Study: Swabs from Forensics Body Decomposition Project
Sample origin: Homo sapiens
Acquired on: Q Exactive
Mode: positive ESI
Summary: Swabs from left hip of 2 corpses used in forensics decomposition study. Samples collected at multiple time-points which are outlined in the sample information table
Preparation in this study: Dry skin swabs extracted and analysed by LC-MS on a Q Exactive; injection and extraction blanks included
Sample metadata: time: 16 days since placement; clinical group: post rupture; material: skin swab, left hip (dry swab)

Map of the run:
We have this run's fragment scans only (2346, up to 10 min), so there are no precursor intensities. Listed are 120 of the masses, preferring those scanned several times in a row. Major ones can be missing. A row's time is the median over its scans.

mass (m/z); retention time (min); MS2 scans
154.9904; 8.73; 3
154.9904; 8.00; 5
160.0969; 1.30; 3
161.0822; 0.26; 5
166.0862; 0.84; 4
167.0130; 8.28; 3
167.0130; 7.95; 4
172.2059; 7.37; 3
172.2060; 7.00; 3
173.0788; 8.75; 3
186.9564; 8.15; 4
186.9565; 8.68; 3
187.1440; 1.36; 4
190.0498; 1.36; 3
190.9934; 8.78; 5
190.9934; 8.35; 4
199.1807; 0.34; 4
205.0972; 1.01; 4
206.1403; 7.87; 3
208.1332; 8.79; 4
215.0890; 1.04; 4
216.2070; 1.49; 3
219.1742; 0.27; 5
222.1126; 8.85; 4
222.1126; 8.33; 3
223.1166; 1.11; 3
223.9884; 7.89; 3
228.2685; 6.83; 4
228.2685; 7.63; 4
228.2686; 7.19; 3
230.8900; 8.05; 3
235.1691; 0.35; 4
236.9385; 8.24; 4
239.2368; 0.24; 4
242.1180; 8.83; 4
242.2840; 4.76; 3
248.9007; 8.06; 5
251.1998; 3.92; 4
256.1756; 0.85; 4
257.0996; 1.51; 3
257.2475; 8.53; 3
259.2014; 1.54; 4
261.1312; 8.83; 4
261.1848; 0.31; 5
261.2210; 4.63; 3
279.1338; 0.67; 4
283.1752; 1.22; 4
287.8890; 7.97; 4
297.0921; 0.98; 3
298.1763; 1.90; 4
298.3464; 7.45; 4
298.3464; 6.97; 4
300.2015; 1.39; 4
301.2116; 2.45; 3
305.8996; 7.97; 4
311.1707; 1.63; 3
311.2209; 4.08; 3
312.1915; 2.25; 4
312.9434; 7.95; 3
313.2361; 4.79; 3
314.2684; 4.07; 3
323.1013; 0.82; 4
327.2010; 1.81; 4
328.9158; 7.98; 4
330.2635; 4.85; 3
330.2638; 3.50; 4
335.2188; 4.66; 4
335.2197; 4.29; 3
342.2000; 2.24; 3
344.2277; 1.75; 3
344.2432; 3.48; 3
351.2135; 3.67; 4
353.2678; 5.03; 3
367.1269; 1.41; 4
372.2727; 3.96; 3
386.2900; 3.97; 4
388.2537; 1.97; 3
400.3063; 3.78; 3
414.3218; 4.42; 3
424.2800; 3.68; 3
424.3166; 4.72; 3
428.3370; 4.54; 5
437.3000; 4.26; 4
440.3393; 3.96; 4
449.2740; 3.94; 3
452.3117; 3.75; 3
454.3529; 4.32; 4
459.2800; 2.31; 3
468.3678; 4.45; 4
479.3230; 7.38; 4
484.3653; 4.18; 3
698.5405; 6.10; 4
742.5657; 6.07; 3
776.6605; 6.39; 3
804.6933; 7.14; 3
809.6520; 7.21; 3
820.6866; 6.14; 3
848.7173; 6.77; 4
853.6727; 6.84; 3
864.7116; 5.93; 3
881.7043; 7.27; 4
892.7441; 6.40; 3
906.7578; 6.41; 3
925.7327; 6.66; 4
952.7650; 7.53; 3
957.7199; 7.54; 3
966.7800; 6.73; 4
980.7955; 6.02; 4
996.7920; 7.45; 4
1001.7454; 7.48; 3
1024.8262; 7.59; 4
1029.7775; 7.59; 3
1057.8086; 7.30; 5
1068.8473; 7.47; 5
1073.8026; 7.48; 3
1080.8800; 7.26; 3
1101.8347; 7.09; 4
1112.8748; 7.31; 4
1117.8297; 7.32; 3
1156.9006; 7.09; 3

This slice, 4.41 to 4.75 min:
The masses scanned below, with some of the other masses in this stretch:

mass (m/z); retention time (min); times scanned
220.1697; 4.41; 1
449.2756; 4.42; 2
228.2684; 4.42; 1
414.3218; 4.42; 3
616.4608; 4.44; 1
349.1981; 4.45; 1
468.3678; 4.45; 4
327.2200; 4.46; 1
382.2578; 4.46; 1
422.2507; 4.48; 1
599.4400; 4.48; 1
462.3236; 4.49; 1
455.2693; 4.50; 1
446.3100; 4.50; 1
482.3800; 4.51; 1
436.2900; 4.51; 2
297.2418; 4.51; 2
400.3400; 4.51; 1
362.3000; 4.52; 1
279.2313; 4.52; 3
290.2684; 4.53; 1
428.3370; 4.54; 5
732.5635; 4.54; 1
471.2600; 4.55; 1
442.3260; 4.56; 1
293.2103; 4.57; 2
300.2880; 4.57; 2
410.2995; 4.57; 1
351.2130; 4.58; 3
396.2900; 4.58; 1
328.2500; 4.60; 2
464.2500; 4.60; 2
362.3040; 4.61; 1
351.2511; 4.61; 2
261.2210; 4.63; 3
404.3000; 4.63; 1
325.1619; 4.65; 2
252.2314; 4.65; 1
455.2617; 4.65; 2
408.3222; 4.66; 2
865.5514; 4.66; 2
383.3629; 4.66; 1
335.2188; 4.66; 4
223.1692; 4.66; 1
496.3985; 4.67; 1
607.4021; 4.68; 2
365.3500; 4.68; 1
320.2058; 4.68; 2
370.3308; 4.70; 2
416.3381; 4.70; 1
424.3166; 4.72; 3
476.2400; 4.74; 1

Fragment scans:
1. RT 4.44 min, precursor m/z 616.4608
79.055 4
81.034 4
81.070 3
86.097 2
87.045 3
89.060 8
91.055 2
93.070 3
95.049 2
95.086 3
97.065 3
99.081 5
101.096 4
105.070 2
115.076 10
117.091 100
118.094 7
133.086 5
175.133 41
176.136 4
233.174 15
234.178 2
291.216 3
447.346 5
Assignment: [M+NH4]+ of C30H62O11: PPG (10), CC(O)COC(C)COC(C)COC(C)COC(C)COC(C)COC(C)COC(C)COC(C)COC(C)CO, or an isomer much like it. Class: Organooxygen compounds.
Annotated peaks: 233.174 = C12H25O4+; 175.133 = C9H19O3+; 133.086 = C6H13O3+; 117.091 = C6H13O2+; 115.076 = C6H11O2+; 99.081 = C6H11O+; 89.060 = C4H9O2+
Structure candidates for C30H62O11 [M+NH4]+, most likely first: PPG (10), CC(O)COC(C)COC(C)COC(C)COC(C)COC(C)COC(C)COC(C)COC(C)COC(C)CO (0.46); CC(O)COC(C)COC(C)COC(C)COC(C)COCC(C)OCC(C)OCC(C)OCC(C)OCC(C)O (0.10); not listed (0.44)

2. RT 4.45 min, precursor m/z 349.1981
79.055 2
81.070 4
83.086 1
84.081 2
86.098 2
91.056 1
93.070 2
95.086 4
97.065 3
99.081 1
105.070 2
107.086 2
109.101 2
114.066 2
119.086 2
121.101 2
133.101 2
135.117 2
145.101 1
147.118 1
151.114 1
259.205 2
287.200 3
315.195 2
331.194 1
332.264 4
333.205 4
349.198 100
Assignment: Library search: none. Formula: undetermined. By mass alone: 145.101 C11H13+, 135.117 C10H15+, 133.101 C10H13+, 121.101 C9H13+, 119.086 C9H11+, 109.101 C8H13+, 107.086 C8H11+, 105.070 C8H9+, 99.081 C6H11O+, 97.065 C6H9O+, 95.086 C7H11+, 93.070 C7H9+, 84.081 C5H10N+, 83.086 C6H11+, 81.070 C6H9+, 79.055 C6H7+. Possible markers: 84.081 (lysine or pipecolate immonium).

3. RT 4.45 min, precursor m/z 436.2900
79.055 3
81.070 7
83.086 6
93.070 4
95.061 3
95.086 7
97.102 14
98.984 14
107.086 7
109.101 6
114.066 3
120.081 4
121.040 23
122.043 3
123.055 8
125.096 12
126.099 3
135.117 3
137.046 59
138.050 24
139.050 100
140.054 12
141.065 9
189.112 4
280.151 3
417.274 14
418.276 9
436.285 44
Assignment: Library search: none. Formula: undetermined. By mass alone: 141.065 C6H9N2O2+, 139.050 C6H7N2O2+, 109.101 C8H13+, 107.086 C8H11+, 97.102 C7H13+, 95.086 C7H11+, 83.086 C6H11+, 81.070 C6H9+.

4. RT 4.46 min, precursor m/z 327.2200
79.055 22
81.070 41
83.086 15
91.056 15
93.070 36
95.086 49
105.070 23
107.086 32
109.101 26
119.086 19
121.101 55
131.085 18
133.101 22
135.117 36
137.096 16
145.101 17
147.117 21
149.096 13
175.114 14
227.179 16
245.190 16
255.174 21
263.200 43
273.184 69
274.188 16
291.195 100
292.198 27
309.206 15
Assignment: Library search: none. Formula: undetermined. By mass alone: 147.117 C11H15+, 135.117 C10H15+, 133.101 C10H13+, 121.101 C9H13+, 119.086 C9H11+, 109.101 C8H13+, 107.086 C8H11+, 105.070 C8H9+, 95.086 C7H11+, 93.070 C7H9+, 83.086 C6H11+, 81.070 C6H9+, 79.055 C6H7+.

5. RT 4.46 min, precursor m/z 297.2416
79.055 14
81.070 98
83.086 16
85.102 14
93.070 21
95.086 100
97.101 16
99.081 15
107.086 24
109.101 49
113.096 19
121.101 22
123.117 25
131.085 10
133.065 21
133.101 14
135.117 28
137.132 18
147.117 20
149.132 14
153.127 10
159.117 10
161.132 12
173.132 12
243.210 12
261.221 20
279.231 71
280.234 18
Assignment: Composition C18H33O3+; not identified further.
Annotated peaks: 279.231 = C18H31O2+ (loss of H2O); 261.221 = C18H29O+ (loss of 2 H2O); 243.210 = C18H27+ (loss of 3 H2O); 161.132 = C12H17+; 159.117 = C12H15+; 153.127 = C10H17O+; 149.132 = C11H17+; 147.117 = C11H15+; 137.132 = C10H17+; 135.117 = C10H15+; 133.101 = C10H13+; 133.065 = C9H9O+; 131.085 = C10H11+; 123.117 = C9H15+; 121.101 = C9H13+; 113.096 = C7H13O+; 109.101 = C8H13+; 107.086 = C8H11+; 99.081 = C6H11O+; 97.101 = C7H13+; 95.086 = C7H11+; 93.070 = C7H9+; 85.102 = C6H13+; 83.086 = C6H11+; 81.070 = C6H9+; 79.055 = C6H7+

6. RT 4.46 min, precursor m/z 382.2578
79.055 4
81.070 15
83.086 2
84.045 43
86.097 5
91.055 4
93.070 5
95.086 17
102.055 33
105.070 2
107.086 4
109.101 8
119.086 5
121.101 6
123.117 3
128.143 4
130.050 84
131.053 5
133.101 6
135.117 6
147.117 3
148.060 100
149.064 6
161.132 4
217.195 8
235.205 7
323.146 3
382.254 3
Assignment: C21H36NO5+; most likely C21H35NO5 as [M+H]+. No structure assigned. Class: Carboxylic acids and derivatives.
Annotated peaks: 235.205 = C16H27O+; 217.195 = C16H25+; 161.132 = C12H17+; 148.060 = C5H10NO4+; 135.117 = C10H15+; 133.101 = C10H13+; 130.050 = C5H8NO3+; 128.143 = C8H18N+; 121.101 = C9H13+; 119.086 = C9H11+; 109.101 = C8H13+; 107.086 = C8H11+; 102.055 = C4H8NO2+; 95.086 = C7H11+; 93.070 = C7H9+; 86.097 = C5H12N+; 84.045 = C4H6NO+; 81.070 = C6H9+

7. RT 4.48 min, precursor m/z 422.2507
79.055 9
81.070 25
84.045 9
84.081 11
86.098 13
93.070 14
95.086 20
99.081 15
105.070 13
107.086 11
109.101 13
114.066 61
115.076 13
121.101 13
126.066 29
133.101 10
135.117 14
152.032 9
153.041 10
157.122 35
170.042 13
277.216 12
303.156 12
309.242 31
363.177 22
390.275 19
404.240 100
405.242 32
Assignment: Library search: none. Formula: undetermined. Losses from the precursor: H2O to 404.240, C3H9N to 363.177. By mass alone: 135.117 C10H15+, 133.101 C10H13+, 126.066 C5H8N3O+, 121.101 C9H13+, 115.076 C6H11O2+, 109.101 C8H13+, 107.086 C8H11+, 105.070 C8H9+, 99.081 C6H11O+, 95.086 C7H11+, 93.070 C7H9+, 84.081 C5H10N+, 84.045 C4H6NO+, 81.070 C6H9+, 79.055 C6H7+.

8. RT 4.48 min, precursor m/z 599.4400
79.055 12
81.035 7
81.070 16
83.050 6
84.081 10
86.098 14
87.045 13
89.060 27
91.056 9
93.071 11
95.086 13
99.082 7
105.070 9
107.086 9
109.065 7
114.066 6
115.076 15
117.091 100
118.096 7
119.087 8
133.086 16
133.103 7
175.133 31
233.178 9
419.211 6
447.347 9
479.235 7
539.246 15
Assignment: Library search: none. Formula: undetermined. By mass alone: 109.065 C7H9O+, 107.086 C8H11+, 105.070 C8H9+, 95.086 C7H11+, 89.060 C4H9O2+, 87.045 C4H7O2+, 84.081 C5H10N+, 83.050 C5H7O+, 81.070 C6H9+, 79.055 C6H7+. Possible markers: 89.060 (polyethylene glycol unit).

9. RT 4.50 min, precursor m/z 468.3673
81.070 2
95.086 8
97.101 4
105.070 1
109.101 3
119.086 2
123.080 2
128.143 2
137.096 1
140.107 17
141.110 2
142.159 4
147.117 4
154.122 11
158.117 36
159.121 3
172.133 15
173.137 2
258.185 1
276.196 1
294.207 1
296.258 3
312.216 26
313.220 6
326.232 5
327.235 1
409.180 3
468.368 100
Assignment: Formula C27H49NO5 ([M+H]+), rings plus double bonds: 4. No structure assigned.
Annotated peaks: 468.368 = precursor; 326.232 = C18H32NO4+; 312.216 = C17H30NO4+; 296.258 = C18H34NO2+; 172.133 = C9H18NO2+; 158.117 = C8H16NO2+; 154.122 = C9H16NO+; 147.117 = C11H15+; 142.159 = C9H20N+; 140.107 = C8H14NO+; 128.143 = C8H18N+; 123.080 = C8H11O+; 119.086 = C9H11+; 109.101 = C8H13+; 97.101 = C7H13+; 95.086 = C7H11+; 81.070 = C6H9+

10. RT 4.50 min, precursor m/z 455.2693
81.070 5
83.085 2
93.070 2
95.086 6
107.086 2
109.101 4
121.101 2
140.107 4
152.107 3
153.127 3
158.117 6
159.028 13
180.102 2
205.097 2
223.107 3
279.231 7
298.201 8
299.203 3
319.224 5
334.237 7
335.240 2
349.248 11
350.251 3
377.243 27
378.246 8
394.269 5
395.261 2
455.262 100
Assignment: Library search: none. Formula: undetermined. By mass alone: 121.101 C9H13+, 109.101 C8H13+, 107.086 C8H11+, 95.086 C7H11+, 93.070 C7H9+, 83.085 C6H11+, 81.070 C6H9+.

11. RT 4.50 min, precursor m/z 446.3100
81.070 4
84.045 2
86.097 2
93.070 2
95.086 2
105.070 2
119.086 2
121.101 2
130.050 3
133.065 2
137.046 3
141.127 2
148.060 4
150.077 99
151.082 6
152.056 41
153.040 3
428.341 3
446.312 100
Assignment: C23H44NO7+; most likely C23H43NO7 as [M+H]+. No structure assigned. Class: Carboxylic acids and derivatives. A better scan would help confirm this.
Annotated peaks: 446.312 = precursor; 152.056 = C4H10NO5+; 150.077 = C5H12NO4+; 148.060 = C5H10NO4+
Structure candidates for C23H43NO7 [M+H]+, most likely first: CCCCCCCCC(O)C(O)CCCCCCCC(=O)NC(CCC(=O)O)C(=O)O (in silico) (0.05); O=C(O)CCC(NC(=O)CC(O)CCCCCCCCCCCCCCCO)C(=O)O (in silico) (0.04); CCCCCC(OC(=O)CCC(N)C(=O)O)C(O)CCCCCCCCCCC(=O)O (0.04); not listed (0.87)

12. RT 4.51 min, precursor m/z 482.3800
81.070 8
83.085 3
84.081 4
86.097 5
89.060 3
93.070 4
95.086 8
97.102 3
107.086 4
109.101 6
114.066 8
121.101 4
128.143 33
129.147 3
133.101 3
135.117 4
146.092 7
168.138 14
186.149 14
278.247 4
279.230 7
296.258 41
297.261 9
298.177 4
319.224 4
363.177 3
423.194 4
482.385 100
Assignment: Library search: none. Formula: undetermined. By mass alone: 146.092 C5H12N3O2+, 135.117 C10H15+, 133.101 C10H13+, 128.143 C8H18N+, 121.101 C9H13+, 109.101 C8H13+, 107.086 C8H11+, 97.102 C7H13+, 95.086 C7H11+, 93.070 C7H9+, 89.060 C4H9O2+, 86.097 C5H12N+, 84.081 C5H10N+, 83.085 C6H11+, 81.070 C6H9+.

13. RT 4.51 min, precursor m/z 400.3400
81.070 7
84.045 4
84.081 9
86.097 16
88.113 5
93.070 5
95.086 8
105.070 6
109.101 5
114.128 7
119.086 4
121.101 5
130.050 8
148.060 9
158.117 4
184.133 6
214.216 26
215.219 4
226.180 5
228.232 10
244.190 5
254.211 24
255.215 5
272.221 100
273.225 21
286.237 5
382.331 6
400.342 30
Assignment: Ion formula probably C23H46NO4+. A better scan would help confirm this.
Annotated peaks: 400.342 = precursor; 382.331 = C23H44NO3+ (loss of H2O); 286.237 = C16H32NO3+; 272.221 = C15H30NO3+; 254.211 = C15H28NO2+; 244.190 = C13H26NO3+; 228.232 = C14H30NO+; 226.180 = C13H24NO2+; 214.216 = C13H28NO+; 184.133 = C10H18NO2+; 158.117 = C8H16NO2+; 148.060 = C5H10NO4+; 130.050 = C5H8NO3+; 121.101 = C9H13+; 119.086 = C9H11+; 114.128 = C7H16N+; 109.101 = C8H13+; 105.070 = C8H9+; 95.086 = C7H11+; 93.070 = C7H9+; 88.113 = C5H14N+; 86.097 = C5H12N+; 84.081 = C5H10N+; 84.045 = C4H6NO+; 81.070 = C6H9+

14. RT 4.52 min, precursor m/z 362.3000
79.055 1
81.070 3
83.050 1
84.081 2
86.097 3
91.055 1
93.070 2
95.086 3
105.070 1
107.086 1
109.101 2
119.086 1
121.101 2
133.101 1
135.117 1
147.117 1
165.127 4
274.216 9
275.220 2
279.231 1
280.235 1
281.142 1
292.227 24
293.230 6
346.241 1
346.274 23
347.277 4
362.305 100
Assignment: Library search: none. Formula: undetermined. By mass alone: 121.101 C9H13+, 109.101 C8H13+, 107.086 C8H11+, 105.070 C8H9+, 95.086 C7H11+, 93.070 C7H9+, 86.097 C5H12N+, 84.081 C5H10N+, 81.070 C6H9+.

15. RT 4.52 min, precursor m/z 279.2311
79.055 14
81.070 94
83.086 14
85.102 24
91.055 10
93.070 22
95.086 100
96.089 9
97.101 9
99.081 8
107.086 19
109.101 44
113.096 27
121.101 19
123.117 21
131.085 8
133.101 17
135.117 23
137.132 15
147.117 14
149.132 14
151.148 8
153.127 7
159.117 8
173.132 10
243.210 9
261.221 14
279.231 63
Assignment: Composition C18H31O2+; not identified further. Class: Fatty Acyls.
Annotated peaks: 279.231 = precursor; 261.221 = C18H29O+ (loss of H2O); 243.210 = C18H27+ (loss of 2 H2O); 153.127 = C10H17O+; 151.148 = C11H19+; 149.132 = C11H17+; 147.117 = C11H15+; 137.132 = C10H17+; 135.117 = C10H15+; 133.101 = C10H13+; 131.085 = C10H11+; 123.117 = C9H15+; 121.101 = C9H13+; 113.096 = C7H13O+; 109.101 = C8H13+; 107.086 = C8H11+; 99.081 = C6H11O+; 97.101 = C7H13+; 95.086 = C7H11+; 93.070 = C7H9+; 91.055 = C7H7+; 85.102 = C6H13+; 83.086 = C6H11+; 81.070 = C6H9+; 79.055 = C6H7+

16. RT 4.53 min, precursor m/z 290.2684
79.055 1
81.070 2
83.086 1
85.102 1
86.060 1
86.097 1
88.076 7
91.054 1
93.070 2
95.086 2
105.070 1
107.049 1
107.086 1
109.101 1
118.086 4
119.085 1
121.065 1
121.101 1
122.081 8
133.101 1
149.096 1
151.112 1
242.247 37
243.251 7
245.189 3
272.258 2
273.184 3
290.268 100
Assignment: C16H36NO3+; most likely C16H35NO3 as [M+H]+. No structure assigned. Class: Organonitrogen compounds.
Annotated peaks: 290.268 = precursor; 272.258 = C16H34NO2+ (loss of H2O); 242.247 = C15H32NO+ (loss of CH4O2); 122.081 = C4H12NO3+; 118.086 = C5H12NO2+; 95.086 = C7H11+; 93.070 = C7H9+; 88.076 = C4H10NO+; 81.070 = C6H9+
Structure candidates for C16H35NO3 [M+H]+, most likely first: N,N-bis(2-hydroxyethyl)dodecan-1-amine oxide, CCCCCCCCCCCC[N+]([O-])(CCO)CCO (0.46); not listed (0.54)

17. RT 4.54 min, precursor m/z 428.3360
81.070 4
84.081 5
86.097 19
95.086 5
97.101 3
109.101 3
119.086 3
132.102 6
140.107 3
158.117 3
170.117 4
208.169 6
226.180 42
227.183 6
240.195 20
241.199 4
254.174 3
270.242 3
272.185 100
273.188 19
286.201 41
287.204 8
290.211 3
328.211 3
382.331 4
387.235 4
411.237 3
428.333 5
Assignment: C24H46NO5+; most likely C24H45NO5 as [M+H]+. No structure assigned.
Annotated peaks: 428.333 = precursor; 382.331 = C23H44NO3+ (loss of CH2O2); 286.201 = C15H28NO4+; 272.185 = C14H26NO4+; 240.195 = C14H26NO2+; 226.180 = C13H24NO2+; 208.169 = C13H22NO+; 132.102 = C6H14NO2+; 95.086 = C7H11+; 86.097 = C5H12N+; 84.081 = C5H10N+

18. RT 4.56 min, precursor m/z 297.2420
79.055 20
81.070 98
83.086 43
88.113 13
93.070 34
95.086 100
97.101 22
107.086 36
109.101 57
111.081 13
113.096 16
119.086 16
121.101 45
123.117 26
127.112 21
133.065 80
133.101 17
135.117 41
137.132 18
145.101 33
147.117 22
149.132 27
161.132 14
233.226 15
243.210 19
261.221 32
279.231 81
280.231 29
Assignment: Composition C18H33O3+; not identified further.
Annotated peaks: 279.231 = C18H31O2+ (loss of H2O); 261.221 = C18H29O+ (loss of 2 H2O); 243.210 = C18H27+ (loss of 3 H2O); 233.226 = C17H29+ (loss of CH2O2 + H2O); 161.132 = C12H17+; 149.132 = C11H17+; 147.117 = C11H15+; 145.101 = C11H13+; 137.132 = C10H17+; 135.117 = C10H15+; 133.101 = C10H13+; 133.065 = C9H9O+; 127.112 = C8H15O+; 123.117 = C9H15+; 121.101 = C9H13+; 119.086 = C9H11+; 113.096 = C7H13O+; 111.081 = C7H11O+; 109.101 = C8H13+; 107.086 = C8H11+; 97.101 = C7H13+; 95.086 = C7H11+; 93.070 = C7H9+; 83.086 = C6H11+; 81.070 = C6H9+; 79.055 = C6H7+

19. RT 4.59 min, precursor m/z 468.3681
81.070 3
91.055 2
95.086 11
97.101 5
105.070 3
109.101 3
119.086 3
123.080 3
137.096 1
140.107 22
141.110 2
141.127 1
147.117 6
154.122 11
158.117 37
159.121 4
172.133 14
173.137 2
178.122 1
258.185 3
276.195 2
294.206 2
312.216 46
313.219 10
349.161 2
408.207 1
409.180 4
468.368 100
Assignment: Best formula C27H49NO5 as [M+H]+; not identified further.
Annotated peaks: 468.368 = precursor; 312.216 = C17H30NO4+; 294.206 = C17H28NO3+; 172.133 = C9H18NO2+; 158.117 = C8H16NO2+; 154.122 = C9H16NO+; 147.117 = C11H15+; 140.107 = C8H14NO+; 123.080 = C8H11O+; 119.086 = C9H11+; 109.101 = C8H13+; 105.070 = C8H9+; 97.101 = C7H13+; 95.086 = C7H11+; 91.055 = C7H7+; 81.070 = C6H9+

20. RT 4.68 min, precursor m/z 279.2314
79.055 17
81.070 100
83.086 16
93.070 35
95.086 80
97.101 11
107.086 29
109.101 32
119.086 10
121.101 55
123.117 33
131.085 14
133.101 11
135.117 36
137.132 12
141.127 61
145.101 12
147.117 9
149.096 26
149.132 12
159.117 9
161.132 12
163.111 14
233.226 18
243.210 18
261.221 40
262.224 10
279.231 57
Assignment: Composition C18H31O2+; not identified further. Class: Fatty Acyls.
Annotated peaks: 279.231 = precursor; 261.221 = C18H29O+ (loss of H2O); 243.210 = C18H27+ (loss of 2 H2O); 233.226 = C17H29+ (loss of CH2O2); 163.111 = C11H15O+; 161.132 = C12H17+; 149.132 = C11H17+; 149.096 = C10H13O+; 147.117 = C11H15+; 145.101 = C11H13+; 141.127 = C9H17O+; 137.132 = C10H17+; 135.117 = C10H15+; 133.101 = C10H13+; 131.085 = C10H11+; 123.117 = C9H15+; 121.101 = C9H13+; 119.086 = C9H11+; 109.101 = C8H13+; 107.086 = C8H11+; 97.101 = C7H13+; 95.086 = C7H11+; 93.070 = C7H9+; 83.086 = C6H11+; 81.070 = C6H9+; 79.055 = C6H7+

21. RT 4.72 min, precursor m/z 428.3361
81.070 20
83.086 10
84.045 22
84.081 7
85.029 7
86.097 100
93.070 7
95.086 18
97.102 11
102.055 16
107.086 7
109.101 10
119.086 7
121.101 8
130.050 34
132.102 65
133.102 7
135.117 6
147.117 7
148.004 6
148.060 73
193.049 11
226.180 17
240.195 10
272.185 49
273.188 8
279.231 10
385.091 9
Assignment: C24H46NO5+; most likely C24H45NO5 as [M+H]+. No structure assigned. Class: Carboxylic acids and derivatives.
Annotated peaks: 279.231 = C18H31O2+; 272.185 = C14H26NO4+; 240.195 = C14H26NO2+; 226.180 = C13H24NO2+; 148.060 = C5H10NO4+; 147.117 = C11H15+; 135.117 = C10H15+; 133.102 = C10H13+; 132.102 = C6H14NO2+; 130.050 = C5H8NO3+; 121.101 = C9H13+; 119.086 = C9H11+; 109.101 = C8H13+; 107.086 = C8H11+; 102.055 = C4H8NO2+; 97.102 = C7H13+; 95.086 = C7H11+; 93.070 = C7H9+; 86.097 = C5H12N+; 85.029 = C4H5O2+; 84.081 = C5H10N+; 84.045 = C4H6NO+; 83.086 = C6H11+; 81.070 = C6H9+

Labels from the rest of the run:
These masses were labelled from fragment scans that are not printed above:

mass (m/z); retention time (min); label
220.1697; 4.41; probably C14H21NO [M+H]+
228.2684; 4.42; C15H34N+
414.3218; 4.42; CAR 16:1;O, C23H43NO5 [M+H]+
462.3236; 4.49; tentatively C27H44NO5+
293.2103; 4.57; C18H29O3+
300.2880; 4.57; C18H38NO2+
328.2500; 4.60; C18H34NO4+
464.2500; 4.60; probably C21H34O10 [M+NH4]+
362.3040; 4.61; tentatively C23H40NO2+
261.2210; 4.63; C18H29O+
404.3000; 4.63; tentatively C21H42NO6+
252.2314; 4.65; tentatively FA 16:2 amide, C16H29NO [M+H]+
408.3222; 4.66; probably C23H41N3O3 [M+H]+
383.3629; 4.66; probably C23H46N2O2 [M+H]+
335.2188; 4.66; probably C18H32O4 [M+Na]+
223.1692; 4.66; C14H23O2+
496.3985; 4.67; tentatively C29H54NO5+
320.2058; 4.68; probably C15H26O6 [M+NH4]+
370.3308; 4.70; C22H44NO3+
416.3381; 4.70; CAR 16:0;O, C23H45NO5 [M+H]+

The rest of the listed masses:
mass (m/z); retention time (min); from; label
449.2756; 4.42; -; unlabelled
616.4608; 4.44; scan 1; PPG (10) or an isomer, C30H62O11 [M+NH4]+, usually a lab contaminant
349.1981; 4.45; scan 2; unlabelled
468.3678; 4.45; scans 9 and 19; probably C27H49NO5 [M+H]+
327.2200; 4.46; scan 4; unlabelled
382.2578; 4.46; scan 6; probably C21H35NO5 [M+H]+
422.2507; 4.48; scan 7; unlabelled
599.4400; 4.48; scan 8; unlabelled
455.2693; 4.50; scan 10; unlabelled
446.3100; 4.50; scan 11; probably C23H43NO7 [M+H]+
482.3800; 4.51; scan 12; unlabelled
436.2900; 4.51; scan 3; unlabelled
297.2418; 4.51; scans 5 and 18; C18H33O3+
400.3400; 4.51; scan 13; tentatively C23H46NO4+
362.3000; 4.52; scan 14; unlabelled
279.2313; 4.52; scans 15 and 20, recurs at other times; C18H31O2+ (perhaps background, or a peak's tail)
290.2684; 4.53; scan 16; probably C16H35NO3 [M+H]+
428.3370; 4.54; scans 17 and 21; probably C24H45NO5 [M+H]+
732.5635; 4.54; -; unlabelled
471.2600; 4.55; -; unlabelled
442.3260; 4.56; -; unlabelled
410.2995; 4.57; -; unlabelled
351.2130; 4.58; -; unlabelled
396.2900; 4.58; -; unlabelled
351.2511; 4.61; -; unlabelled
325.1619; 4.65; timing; probably [M+Na]+ of the molecule that gives 320.2058 (C15H26O6)
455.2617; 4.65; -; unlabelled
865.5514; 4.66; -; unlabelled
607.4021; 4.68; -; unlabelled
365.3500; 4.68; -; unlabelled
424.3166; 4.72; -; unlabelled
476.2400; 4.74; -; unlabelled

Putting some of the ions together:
- At 4.68 min, 2 masses probably come from one molecule, C15H26O6: 320.2058 [M+NH4]+ and 325.1619 [M+Na]+.